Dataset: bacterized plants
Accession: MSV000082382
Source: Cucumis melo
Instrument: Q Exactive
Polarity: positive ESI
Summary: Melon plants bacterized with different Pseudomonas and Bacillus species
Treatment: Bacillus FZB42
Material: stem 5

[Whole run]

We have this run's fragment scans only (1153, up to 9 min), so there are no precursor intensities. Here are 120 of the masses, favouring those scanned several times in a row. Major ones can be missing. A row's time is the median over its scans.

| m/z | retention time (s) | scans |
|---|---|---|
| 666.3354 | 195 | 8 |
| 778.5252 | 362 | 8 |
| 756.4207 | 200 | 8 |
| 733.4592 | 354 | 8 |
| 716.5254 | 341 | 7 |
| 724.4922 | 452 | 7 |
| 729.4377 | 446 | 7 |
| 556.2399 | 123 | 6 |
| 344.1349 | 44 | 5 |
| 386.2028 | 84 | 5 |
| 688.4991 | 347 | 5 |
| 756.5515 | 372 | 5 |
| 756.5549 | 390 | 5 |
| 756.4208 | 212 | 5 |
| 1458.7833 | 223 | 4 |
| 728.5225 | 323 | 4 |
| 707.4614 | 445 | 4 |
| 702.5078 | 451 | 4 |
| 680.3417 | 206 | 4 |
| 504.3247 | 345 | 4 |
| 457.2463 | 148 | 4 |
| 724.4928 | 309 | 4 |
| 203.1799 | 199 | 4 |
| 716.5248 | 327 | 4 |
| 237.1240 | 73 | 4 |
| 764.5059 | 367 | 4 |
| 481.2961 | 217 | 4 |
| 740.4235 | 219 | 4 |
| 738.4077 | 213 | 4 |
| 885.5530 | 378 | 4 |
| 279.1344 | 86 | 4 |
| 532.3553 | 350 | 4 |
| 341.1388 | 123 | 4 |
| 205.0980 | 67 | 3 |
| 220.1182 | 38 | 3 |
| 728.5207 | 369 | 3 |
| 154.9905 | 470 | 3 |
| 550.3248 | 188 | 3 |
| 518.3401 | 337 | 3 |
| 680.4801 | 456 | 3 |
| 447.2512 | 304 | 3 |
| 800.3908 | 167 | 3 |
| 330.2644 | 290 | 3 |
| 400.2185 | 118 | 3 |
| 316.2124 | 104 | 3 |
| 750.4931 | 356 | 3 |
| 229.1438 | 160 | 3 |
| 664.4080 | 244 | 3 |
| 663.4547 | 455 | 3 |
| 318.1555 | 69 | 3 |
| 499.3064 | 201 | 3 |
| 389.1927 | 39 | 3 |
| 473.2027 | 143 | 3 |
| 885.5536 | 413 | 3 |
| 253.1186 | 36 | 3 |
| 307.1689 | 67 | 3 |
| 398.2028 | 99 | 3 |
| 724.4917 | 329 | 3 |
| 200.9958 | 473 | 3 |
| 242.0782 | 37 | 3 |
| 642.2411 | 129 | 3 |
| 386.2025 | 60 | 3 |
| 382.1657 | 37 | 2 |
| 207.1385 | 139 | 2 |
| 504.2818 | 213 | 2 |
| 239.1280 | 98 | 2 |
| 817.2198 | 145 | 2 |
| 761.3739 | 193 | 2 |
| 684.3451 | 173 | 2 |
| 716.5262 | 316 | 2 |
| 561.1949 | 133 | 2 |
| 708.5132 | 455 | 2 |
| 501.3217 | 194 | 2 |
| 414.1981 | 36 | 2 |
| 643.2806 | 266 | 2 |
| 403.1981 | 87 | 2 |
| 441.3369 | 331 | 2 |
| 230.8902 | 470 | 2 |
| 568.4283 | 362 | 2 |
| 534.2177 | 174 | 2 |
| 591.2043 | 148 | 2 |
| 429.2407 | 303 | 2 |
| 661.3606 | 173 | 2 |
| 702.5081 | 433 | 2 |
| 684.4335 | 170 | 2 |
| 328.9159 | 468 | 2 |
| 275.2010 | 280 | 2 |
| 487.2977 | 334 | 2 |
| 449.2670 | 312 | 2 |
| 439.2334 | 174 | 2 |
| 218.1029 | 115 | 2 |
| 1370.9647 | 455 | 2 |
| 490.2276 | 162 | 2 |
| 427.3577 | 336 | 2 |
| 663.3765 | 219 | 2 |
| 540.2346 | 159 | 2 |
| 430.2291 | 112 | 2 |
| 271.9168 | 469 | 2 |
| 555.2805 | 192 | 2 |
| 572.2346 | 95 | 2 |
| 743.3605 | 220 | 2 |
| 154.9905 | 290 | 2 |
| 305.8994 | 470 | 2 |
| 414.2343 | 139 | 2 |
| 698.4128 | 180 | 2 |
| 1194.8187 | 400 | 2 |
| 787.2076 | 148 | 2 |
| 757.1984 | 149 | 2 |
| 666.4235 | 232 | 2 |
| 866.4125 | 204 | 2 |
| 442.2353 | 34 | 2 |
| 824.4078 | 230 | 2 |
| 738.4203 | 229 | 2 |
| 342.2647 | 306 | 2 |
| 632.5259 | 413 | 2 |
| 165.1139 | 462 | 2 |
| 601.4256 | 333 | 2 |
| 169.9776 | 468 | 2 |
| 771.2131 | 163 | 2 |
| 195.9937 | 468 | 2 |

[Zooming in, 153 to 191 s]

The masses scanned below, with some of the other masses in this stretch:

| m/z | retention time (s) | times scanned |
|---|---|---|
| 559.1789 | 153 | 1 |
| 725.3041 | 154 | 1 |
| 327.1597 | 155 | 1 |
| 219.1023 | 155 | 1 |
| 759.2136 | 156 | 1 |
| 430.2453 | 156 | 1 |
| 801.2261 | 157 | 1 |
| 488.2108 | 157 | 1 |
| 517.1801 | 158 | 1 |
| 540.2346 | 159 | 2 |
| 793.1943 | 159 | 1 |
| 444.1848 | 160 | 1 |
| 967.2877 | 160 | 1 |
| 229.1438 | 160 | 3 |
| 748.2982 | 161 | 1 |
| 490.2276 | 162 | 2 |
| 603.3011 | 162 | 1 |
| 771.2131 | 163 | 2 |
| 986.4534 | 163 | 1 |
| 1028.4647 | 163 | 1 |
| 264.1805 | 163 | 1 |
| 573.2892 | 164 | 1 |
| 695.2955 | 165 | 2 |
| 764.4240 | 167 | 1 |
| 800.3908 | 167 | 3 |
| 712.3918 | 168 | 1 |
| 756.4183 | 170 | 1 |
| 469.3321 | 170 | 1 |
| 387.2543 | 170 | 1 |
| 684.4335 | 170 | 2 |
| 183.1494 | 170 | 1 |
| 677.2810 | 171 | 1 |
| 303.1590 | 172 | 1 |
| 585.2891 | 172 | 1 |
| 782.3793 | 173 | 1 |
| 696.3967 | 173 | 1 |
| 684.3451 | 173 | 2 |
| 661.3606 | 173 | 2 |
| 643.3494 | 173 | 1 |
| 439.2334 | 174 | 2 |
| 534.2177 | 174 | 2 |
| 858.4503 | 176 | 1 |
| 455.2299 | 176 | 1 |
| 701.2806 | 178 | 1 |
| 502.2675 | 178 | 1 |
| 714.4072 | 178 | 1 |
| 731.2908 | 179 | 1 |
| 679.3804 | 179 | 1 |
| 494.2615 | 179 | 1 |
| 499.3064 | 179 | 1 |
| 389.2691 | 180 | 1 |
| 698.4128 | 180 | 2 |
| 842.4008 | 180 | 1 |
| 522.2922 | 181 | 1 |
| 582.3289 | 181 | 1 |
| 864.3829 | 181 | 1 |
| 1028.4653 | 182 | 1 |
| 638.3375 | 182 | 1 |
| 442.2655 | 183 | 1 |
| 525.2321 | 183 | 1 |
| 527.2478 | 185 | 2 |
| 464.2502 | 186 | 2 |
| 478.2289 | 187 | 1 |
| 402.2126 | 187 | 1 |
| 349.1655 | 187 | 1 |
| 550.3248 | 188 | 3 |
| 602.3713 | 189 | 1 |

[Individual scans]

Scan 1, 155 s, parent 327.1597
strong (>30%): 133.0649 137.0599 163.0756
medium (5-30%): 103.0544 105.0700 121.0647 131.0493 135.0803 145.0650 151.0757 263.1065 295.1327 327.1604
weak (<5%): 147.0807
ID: The ion is C20H23O4+. (p = 1.00).
Annotated peaks: 103.0544: C8H7+; 105.0700: C8H9+; 121.0647: C8H9O+; 131.0493: C9H7O+; 133.0649: C9H9O+; 135.0803: C9H11O+; 137.0599: C8H9O2+; 145.0650: C10H9O+; 151.0757: C9H11O2+; 163.0756: C10H11O2+; 263.1065: C18H15O2+; 295.1327: C19H19O3+; 327.1604: C20H23O4+ precursor

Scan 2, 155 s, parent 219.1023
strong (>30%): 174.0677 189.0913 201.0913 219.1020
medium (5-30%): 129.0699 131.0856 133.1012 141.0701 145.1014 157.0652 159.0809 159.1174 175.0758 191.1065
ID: The ion is C13H15O3+. (p = 1.00).
Annotated peaks: 129.0699: C10H9+; 131.0856: C10H11+; 133.1012: C10H13+; 141.0701: C11H9+; 145.1014: C11H13+; 157.0652: C11H9O+; 159.0809: C11H11O+; 174.0677: C11H10O2+•; 175.0758: C11H11O2+; 189.0913: C12H13O2+; 191.1065: C12H15O2+; 201.0913: C13H13O2+; 219.1020: C13H15O3+ precursor

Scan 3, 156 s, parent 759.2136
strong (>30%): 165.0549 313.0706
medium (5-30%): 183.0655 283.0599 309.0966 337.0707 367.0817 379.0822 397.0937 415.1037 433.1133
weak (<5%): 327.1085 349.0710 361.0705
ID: Ion C36H39O18+, likely [M+H]+ of C36H38O18; structure open. (p = 1.00). Class: Tannins.
Annotated peaks: 165.0549: C9H9O3+; 183.0655: C9H11O4+; 283.0599: C16H11O5+; 309.0966: C15H17O7+; 313.0706: C17H13O6+; 327.1085: C15H19O8+; 337.0707: C19H13O6+; 349.0710: C20H13O6+; 361.0705: C21H13O6+; 367.0817: C20H15O7+; 379.0822: C21H15O7+; 397.0937: C21H17O8+; 415.1037: C21H19O9+; 433.1133: C21H21O10+

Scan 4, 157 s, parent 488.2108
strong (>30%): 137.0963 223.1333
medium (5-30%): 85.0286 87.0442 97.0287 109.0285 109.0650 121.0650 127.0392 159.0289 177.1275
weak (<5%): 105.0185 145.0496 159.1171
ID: Ion C22H34NO11+, likely [M+NH4]+ of C22H30O11; structure open. (p = 0.97).
Annotated peaks: 85.0286: C4H5O2+; 87.0442: C4H7O2+; 97.0287: C5H5O2+; 105.0185: C3H5O4+; 109.0285: C6H5O2+; 109.0650: C7H9O+; 121.0650: C8H9O+; 127.0392: C6H7O3+; 137.0963: C9H13O+; 145.0496: C6H9O4+; 159.0289: C6H7O5+; 159.1171: C12H15+; 177.1275: C12H17O+; 223.1333: C13H19O3+

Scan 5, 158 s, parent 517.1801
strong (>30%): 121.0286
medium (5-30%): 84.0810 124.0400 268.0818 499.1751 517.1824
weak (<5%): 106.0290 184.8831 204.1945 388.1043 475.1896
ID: Small ions: 124.0400 C6H6NO2+, 84.0810 C5H10N+. Commonly read as 84.0810 (lysine or pipecolate immonium), though other structures fit. No formula scored well. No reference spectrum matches.

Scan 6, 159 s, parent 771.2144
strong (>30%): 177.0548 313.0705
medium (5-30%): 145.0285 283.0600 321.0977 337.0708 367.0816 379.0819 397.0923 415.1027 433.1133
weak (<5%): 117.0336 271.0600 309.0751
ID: The ion is C37H39O18+. (p = 1.00).
Annotated peaks: 145.0285: C9H5O2+; 177.0548: C10H9O3+; 283.0600: C16H11O5+; 313.0705: C17H13O6+; 321.0977: C16H17O7+; 337.0708: C19H13O6+; 367.0816: C20H15O7+; 379.0819: C21H15O7+; 397.0923: C21H17O8+; 415.1027: C21H19O9+; 433.1133: C21H21O10+

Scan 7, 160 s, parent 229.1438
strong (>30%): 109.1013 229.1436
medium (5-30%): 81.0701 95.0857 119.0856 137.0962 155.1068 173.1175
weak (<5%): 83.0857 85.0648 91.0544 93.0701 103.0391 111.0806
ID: The ion is C12H21O4+. (p = 1.00).
Annotated peaks: 81.0701: C6H9+; 83.0857: C6H11+; 91.0544: C7H7+; 95.0857: C7H11+; 103.0391: C4H7O3+; 109.1013: C8H13+; 111.0806: C7H11O+; 119.0856: C9H11+; 137.0962: C9H13O+; 155.1068: C9H15O2+; 173.1175: C9H17O3+; 229.1436: C12H21O4+ precursor

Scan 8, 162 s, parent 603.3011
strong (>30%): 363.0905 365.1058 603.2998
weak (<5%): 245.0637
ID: Candidate ion formulas, none certain: C27H48NaO13+, score 0.14. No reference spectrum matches.

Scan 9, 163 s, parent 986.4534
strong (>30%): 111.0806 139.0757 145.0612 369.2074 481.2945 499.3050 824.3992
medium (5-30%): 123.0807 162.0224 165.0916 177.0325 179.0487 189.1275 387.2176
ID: Mass differences fit C6H10O5 to 824.3992. Small ions: 165.0916 C10H13O2+, 145.0612 C5H9N2O3+, 123.0807 C8H11O+, 111.0806 C7H11O+. No formula scored well. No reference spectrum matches.

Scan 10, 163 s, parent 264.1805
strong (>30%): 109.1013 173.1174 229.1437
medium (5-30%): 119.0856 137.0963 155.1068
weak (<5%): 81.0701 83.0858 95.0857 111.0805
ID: A weak lead: MG 9:1;O, C12H22O5, [M+NH4]+. (p = 0.57).
Annotated peaks: 109.1013: C8H13+; 119.0856: C9H11+; 137.0963: C9H13O+; 155.1068: C9H15O2+; 173.1174: C9H17O3+; 229.1437: C12H21O4+

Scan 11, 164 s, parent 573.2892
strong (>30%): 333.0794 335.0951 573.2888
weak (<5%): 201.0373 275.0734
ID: Ion C26H46NaO12+, likely [M+Na]+ of C26H46O12; structure open. (p = 0.99).
Annotated peaks: 333.0794: C11H18NaO10+; 335.0951: C11H20NaO10+; 573.2888: C26H46NaO12+ precursor

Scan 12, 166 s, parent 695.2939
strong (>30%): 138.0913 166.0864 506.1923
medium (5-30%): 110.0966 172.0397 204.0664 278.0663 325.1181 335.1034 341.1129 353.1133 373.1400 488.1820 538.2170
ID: Ion C35H43N4O11+, likely [M+H]+ of C35H42N4O11; structure open. (p = 0.94). Class: Tetrapyrroles and derivatives.
Annotated peaks: 110.0966: C7H12N+; 138.0913: C8H12NO+; 166.0864: C9H12NO2+; 172.0397: C10H6NO2+; 204.0664: C11H10NO3+; 278.0663: C13H12NO6+; 325.1181: C18H17N2O4+; 335.1034: C19H15N2O4+; 341.1129: C18H17N2O5+; 353.1133: C19H17N2O5+; 373.1400: C19H21N2O6+; 488.1820: C27H26N3O6+; 506.1923: C27H28N3O7+

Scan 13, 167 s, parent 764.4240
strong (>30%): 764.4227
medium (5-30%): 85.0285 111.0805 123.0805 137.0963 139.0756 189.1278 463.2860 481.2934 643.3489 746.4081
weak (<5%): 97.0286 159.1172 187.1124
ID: Small ions: 159.1172 C12H15+, 137.0963 C9H13O+, 123.0805 C8H11O+, 111.0805 C7H11O+, 97.0286 C5H5O2+, 85.0285 C4H5O2+. No formula scored well. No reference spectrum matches.

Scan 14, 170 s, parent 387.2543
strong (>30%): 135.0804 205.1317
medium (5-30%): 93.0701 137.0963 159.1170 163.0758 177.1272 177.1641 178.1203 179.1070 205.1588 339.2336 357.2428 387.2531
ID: Ion C24H35O4+, likely [M+H]+ of C24H34O4; structure open. (p = 0.73).
Annotated peaks: 93.0701: C7H9+; 135.0804: C9H11O+; 137.0963: C9H13O+; 159.1170: C12H15+; 163.0758: C10H11O2+; 177.1272: C12H17O+; 177.1641: C13H21+; 179.1070: C11H15O2+; 205.1588: C14H21O+; 339.2336: C23H31O2+; 357.2428: C23H33O3+; 387.2531: C24H35O4+ precursor

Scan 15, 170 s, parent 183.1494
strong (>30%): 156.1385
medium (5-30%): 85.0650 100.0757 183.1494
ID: Ion C10H19N2O+, likely [M+H]+ of C10H18N2O; structure open. (p = 0.99).
Annotated peaks: 85.0650: C5H9O+; 100.0757: C5H10NO+; 156.1385: C9H18NO+; 183.1494: C10H19N2O+ precursor

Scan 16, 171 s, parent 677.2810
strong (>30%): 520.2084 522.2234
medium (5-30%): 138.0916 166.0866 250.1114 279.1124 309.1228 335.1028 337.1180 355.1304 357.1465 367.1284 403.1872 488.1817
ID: Ion C35H41N4O10+, likely [M+H]+ of C35H40N4O10; structure open. (p = 0.92). Class: Tetrapyrroles and derivatives.
Annotated peaks: 138.0916: C8H12NO+; 166.0866: C9H12NO2+; 279.1124: C17H15N2O2+; 309.1228: C18H17N2O3+; 335.1028: C19H15N2O4+; 337.1180: C19H17N2O4+; 355.1304: C19H19N2O5+; 357.1465: C19H21N2O5+; 367.1284: C20H19N2O5+; 403.1872: C21H27N2O6+; 488.1817: C27H26N3O6+; 520.2084: C28H30N3O7+; 522.2234: C28H32N3O7+

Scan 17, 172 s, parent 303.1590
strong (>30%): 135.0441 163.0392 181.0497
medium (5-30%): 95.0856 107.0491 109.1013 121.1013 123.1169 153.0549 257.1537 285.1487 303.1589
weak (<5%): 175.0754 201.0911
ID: The ion is C18H23O4+. (p = 1.00).
Annotated peaks: 95.0856: C7H11+; 107.0491: C7H7O+; 109.1013: C8H13+; 121.1013: C9H13+; 123.1169: C9H15+; 135.0441: C8H7O2+; 153.0549: C8H9O3+; 163.0392: C9H7O3+; 175.0754: C11H11O2+; 181.0497: C9H9O4+; 201.0911: C13H13O2+; 257.1537: C17H21O2+; 285.1487: C18H21O3+; 303.1589: C18H23O4+ precursor

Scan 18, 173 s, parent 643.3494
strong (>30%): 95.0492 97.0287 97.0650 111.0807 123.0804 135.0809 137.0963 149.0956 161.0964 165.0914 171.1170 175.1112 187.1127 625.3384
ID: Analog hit: 3-Epi-Isocucurbitacin D | CC(C)(O)C=CC(=O)C(C)(O)C1C(O)CC2(C)C3CC=C4C(CC(=O)C(O)C4(C)C)C3(C)C(=O)CC12C | [M+H-2H2O]+ | delta +162.0528 | +C6H10O5. Ion formula C36H51O10+. The link is tentative.
Annotated peaks: 95.0492: C6H7O+; 97.0650: C6H9O+; 111.0807: C7H11O+; 123.0804: C8H11O+; 135.0809: C9H11O+; 137.0963: C9H13O+; 149.0956: C10H13O+; 161.0964: C11H13O+; 165.0914: C10H13O2+; 171.1170: C13H15+; 175.1112: C12H15O+; 187.1127: C13H15O+; 625.3384: C36H49O9+

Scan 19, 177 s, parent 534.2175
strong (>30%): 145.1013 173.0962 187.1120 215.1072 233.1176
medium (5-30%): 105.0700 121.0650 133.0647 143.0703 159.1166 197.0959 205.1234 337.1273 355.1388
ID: Ion C23H36NO13+, likely [M+NH4]+ of C23H32O13; structure open. (p = 0.99).
Annotated peaks: 105.0700: C8H9+; 121.0650: C8H9O+; 133.0647: C9H9O+; 143.0703: C7H11O3+; 145.1013: C11H13+; 159.1166: C12H15+; 173.0962: C12H13O+; 187.1120: C13H15O+; 197.0959: C14H13O+; 205.1234: C13H17O2+; 215.1072: C14H15O2+; 233.1176: C14H17O3+; 337.1273: C17H21O7+; 355.1388: C17H23O8+

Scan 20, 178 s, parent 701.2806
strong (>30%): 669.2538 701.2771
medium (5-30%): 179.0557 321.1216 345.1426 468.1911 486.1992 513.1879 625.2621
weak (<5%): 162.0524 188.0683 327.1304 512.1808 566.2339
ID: Ion C35H42N4NaO10+, likely [M+Na]+ of C35H42N4O10; structure open. (p = 0.93). Class: Tetrapyrroles and derivatives.
Annotated peaks: 162.0524: C7H9NNaO2+; 188.0683: C9H11NNaO2+; 321.1216: C17H18N2NaO3+; 486.1992: C26H29N3NaO5+; 669.2538: C34H38N4NaO9+; 701.2771: C35H42N4NaO10+ precursor
Ranked candidates for C35H42N4O10 [M+Na]+: Hv-NCC-1, COC(=O)C1C(=O)c2c([nH]c(Cc3[nH]c(C=O)c(C)c3CCO)c2C)C1c1[nH]c(CC2NC(=O)C(C(O)CO)=C2C)c(C)c1CCC(=O)O 0.40; not listed 0.60

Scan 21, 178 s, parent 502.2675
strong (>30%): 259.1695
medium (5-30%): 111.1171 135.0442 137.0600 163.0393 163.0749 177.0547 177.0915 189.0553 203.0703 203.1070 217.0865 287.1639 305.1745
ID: Small ions: 111.1171 C8H15+. Candidate ion formulas, none certain: C24H40NO10+, score 0.16. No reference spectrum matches.

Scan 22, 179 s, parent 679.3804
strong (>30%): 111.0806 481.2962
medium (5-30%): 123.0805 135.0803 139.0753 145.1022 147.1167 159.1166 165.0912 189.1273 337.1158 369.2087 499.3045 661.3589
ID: Small ions: 159.1166 C12H15+, 147.1167 C11H15+, 123.0805 C8H11O+, 111.0806 C7H11O+. No formula scored well. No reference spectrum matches.

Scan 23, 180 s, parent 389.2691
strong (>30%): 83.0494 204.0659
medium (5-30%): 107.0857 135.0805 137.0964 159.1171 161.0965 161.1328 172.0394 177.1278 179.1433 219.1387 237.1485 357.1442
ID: The ion is C24H37O4+. A better scan would help confirm this. (p = 0.97).
Annotated peaks: 83.0494: C5H7O+; 107.0857: C8H11+; 135.0805: C9H11O+; 137.0964: C9H13O+; 159.1171: C12H15+; 161.0965: C11H13O+; 161.1328: C12H17+; 177.1278: C12H17O+; 179.1433: C12H19O+; 219.1387: C14H19O2+; 237.1485: C14H21O3+

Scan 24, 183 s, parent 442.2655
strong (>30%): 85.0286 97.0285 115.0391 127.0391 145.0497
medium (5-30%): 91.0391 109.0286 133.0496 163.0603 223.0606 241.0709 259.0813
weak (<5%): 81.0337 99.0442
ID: [M+NH4]+ of 2-octoxy-6-[[(2S,3R,4S,5R)-3,4,5-trihydroxyoxan-2-yl]oxymethyl]oxane-3,4,5-triol (C19H36O10); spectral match. CCCCCCCCOC1OC(COC2OCC(O)C(O)C2O)C(O)C(O)C1O Isomers are not excluded.
Annotated peaks: 85.0286: C4H5O2+; 91.0391: C3H7O3+; 97.0285: C5H5O2+; 99.0442: C5H7O2+; 109.0286: C6H5O2+; 115.0391: C5H7O3+; 127.0391: C6H7O3+; 133.0496: C5H9O4+; 145.0497: C6H9O4+; 163.0603: C6H11O5+; 223.0606: C11H11O5+; 241.0709: C11H13O6+

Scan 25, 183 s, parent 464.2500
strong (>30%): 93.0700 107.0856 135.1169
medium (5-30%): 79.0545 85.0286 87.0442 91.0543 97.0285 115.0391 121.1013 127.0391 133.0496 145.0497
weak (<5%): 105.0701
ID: Level 3: C21H34O10 | [M+NH4]+ | C(OC1OC(COC2OCC(O)(CO)C2O)C(O)C(O)C1O)C1=CCC2CC1C2(C)C or isomer.
Annotated peaks: 79.0545: C6H7+; 85.0286: C4H5O2+; 87.0442: C4H7O2+; 91.0543: C7H7+; 93.0700: C7H9+; 97.0285: C5H5O2+; 105.0701: C8H9+; 107.0856: C8H11+; 115.0391: C5H7O3+; 127.0391: C6H7O3+; 133.0496: C5H9O4+; 135.1169: C10H15+; 145.0497: C6H9O4+

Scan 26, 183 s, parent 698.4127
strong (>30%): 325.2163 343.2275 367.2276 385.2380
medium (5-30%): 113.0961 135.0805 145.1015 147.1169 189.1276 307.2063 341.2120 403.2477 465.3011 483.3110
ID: Ion C36H60NO12+, likely [M+NH4]+ of C36H56O12; structure open. (p = 1.00).
Annotated peaks: 113.0961: C7H13O+; 135.0805: C9H11O+; 145.1015: C11H13+; 147.1169: C11H15+; 189.1276: C13H17O+; 307.2063: C22H27O+; 325.2163: C22H29O2+; 341.2120: C22H29O3+; 343.2275: C22H31O3+; 367.2276: C24H31O3+; 385.2380: C24H33O4+; 403.2477: C24H35O5+
Ranked candidates for C36H56O12 [M+NH4]+: CC(C)(O)C=CC(O)C(C)(O)C1C(O)CC2(C)C3CC=C4C(CC(OC5OC(CO)C(O)C(O)C5O)C(=O)C4(C)C)C3(C)C(=O)CC12C (in silico) 0.11; CC1(C)C(=O)C(OC2OC(CO)C(O)C(O)C2O)CC2C1=CCC1C2(C)C(=O)CC2(C)C(C3(C)OC(C(C)(C)O)CC3O)C(O)CC12C 0.06; CC(=CC1CC(C)(O)C2C(CC3(C)C4C(O)C=C5C(CC(OC6OC(CO)C(O)C(O)C6O)C(O)C5(C)C)C4(C)C(=O)CC23C)O1)CO 0.04; not listed 0.79

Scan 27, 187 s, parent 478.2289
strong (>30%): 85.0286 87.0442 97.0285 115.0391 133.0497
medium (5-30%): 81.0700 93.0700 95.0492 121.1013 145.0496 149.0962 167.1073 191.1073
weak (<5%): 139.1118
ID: Ion C21H36NO11+, likely [M+NH4]+ of C21H32O11; structure open. (p = 0.98).
Annotated peaks: 81.0700: C6H9+; 85.0286: C4H5O2+; 87.0442: C4H7O2+; 93.0700: C7H9+; 95.0492: C6H7O+; 97.0285: C5H5O2+; 115.0391: C5H7O3+; 121.1013: C9H13+; 133.0497: C5H9O4+; 139.1118: C9H15O+; 145.0496: C6H9O4+; 149.0962: C10H13O+; 167.1073: C10H15O2+; 191.1073: C12H15O2+

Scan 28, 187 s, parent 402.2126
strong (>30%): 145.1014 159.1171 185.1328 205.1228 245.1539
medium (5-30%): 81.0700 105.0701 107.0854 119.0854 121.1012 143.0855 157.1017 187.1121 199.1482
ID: Ion C19H32NO8+, likely [M+NH4]+ of C19H28O8; structure open. (p = 0.97).
Annotated peaks: 81.0700: C6H9+; 105.0701: C8H9+; 107.0854: C8H11+; 119.0854: C9H11+; 121.1012: C9H13+; 143.0855: C11H11+; 145.1014: C11H13+; 157.1017: C12H13+; 159.1171: C12H15+; 185.1328: C14H17+; 187.1121: C13H15O+; 199.1482: C15H19+; 205.1228: C13H17O2+; 245.1539: C16H21O2+

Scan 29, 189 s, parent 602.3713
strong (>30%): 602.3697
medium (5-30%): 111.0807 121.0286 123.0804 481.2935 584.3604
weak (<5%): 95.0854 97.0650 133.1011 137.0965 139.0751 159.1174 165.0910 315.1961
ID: Tentative composition C34H52NO8+. A better scan would help confirm this. (p = 0.86).
Annotated peaks: 95.0854: C7H11+; 97.0650: C6H9O+; 111.0807: C7H11O+; 121.0286: C7H5O2+; 123.0804: C8H11O+; 133.1011: C10H13+; 137.0965: C9H13O+; 139.0751: C8H11O2+; 159.1174: C12H15+; 165.0910: C10H13O2+; 315.1961: C20H27O3+; 481.2935: C30H41O5+; 584.3604: C34H50NO7+; 602.3697: C34H52NO8+ precursor

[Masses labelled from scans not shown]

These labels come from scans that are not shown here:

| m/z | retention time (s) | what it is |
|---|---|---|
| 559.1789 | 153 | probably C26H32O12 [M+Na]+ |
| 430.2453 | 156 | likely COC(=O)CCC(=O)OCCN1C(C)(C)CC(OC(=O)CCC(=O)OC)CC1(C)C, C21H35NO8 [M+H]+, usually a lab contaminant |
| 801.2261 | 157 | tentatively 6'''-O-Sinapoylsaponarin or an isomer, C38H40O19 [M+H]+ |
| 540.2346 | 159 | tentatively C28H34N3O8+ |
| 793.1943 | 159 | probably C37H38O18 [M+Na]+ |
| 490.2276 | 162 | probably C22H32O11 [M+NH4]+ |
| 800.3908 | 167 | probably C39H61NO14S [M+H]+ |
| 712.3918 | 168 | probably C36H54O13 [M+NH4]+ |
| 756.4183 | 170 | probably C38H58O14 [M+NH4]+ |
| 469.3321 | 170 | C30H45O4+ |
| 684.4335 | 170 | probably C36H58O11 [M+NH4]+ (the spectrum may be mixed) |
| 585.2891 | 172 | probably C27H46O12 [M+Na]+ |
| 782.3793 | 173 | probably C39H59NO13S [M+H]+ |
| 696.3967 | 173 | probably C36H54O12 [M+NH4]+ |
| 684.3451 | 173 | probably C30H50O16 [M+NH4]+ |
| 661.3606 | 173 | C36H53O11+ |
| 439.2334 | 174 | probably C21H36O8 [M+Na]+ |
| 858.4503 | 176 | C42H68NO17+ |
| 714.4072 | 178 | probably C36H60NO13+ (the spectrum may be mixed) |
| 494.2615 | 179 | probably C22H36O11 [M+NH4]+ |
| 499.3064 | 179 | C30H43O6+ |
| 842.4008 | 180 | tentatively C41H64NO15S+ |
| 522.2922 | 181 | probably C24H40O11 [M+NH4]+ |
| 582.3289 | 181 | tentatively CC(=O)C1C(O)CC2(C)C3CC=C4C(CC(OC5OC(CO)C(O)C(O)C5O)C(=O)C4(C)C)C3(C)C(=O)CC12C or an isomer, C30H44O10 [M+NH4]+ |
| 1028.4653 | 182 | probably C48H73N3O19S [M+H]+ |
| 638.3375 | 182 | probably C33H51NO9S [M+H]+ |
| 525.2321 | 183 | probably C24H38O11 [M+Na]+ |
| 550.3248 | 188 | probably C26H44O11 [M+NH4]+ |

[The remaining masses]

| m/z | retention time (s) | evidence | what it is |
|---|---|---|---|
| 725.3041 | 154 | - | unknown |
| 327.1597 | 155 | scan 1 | C20H23O4+ |
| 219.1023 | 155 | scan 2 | C13H15O3+ |
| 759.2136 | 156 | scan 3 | probably C36H38O18 [M+H]+ |
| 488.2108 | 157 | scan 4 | probably C22H30O11 [M+NH4]+ |
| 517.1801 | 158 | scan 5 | unknown |
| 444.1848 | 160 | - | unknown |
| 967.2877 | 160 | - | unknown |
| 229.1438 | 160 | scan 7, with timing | probably [M+H-H2O]+ of the molecule that gives 264.1805 (tentatively MG 9:1;O) |
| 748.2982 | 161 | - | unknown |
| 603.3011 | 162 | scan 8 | unknown |
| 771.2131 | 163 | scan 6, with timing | probably [M+H]+ of the molecule that gives 793.1943 (C37H38O18) |
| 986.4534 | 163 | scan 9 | unknown |
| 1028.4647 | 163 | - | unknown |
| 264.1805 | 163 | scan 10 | tentatively MG 9:1;O, C12H22O5 [M+NH4]+ |
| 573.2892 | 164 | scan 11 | probably C26H46O12 [M+Na]+ |
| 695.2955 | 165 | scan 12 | probably C35H42N4O11 [M+H]+ |
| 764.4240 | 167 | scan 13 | unknown |
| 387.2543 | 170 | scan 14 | probably C24H34O4 [M+H]+ |
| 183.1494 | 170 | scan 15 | probably C10H18N2O [M+H]+ |
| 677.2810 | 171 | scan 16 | probably C35H40N4O10 [M+H]+ |
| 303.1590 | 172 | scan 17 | C18H23O4+ |
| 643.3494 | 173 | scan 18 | C36H51O10+ |
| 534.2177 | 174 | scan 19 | probably C23H32O13 [M+NH4]+ |
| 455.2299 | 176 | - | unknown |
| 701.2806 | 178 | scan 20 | probably C35H42N4O10 [M+Na]+ |
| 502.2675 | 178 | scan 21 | unknown |
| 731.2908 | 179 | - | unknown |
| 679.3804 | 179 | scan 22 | unknown |
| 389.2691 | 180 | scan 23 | probably C24H37O4+ |
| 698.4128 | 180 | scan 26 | probably C36H56O12 [M+NH4]+ |
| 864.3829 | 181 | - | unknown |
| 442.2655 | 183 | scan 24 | putatively 2-octoxy-6-[[(2S,3R,4S,5R)-3,4,5-trihydroxyoxan-2-yl]oxymethyl]oxane-3,4,5-triol or an isomer, C19H36O10 [M+NH4]+ |
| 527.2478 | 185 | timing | probably [M+Na]+ of the molecule that gives 522.2922 (C24H40O11) |
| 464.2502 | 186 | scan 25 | tentatively CC1(C)C2CC=C(COC3OC(COC4OCC(O)(CO)C4O)C(O)C(O)C3O)C1C2 or an isomer, C21H34O10 [M+NH4]+ |
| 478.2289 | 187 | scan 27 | probably C21H32O11 [M+NH4]+ |
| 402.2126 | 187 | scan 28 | probably C19H28O8 [M+NH4]+ |
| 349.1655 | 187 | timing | probably [M+H-2H2O]+ of the molecule that gives 402.2126 (C19H28O8) |
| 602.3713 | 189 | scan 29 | tentatively C34H52NO8+ |

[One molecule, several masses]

- At 159 s, 2 masses probably come from one molecule, C37H38O18: 793.1943 [M+Na]+ and 771.2131 [M+H]+.
- At 163 s, 2 masses probably come from one molecule, tentatively MG 9:1;O (C12H22O5): 264.1805 [M+NH4]+ and 229.1438 [M+H-H2O]+.
- At 181 s, 2 masses probably come from one molecule, C24H40O11: 522.2922 [M+NH4]+ and 527.2478 [M+Na]+.
- At 187 s, 2 masses probably come from one molecule, C19H28O8: 402.2126 [M+NH4]+ and 349.1655 [M+H-2H2O]+.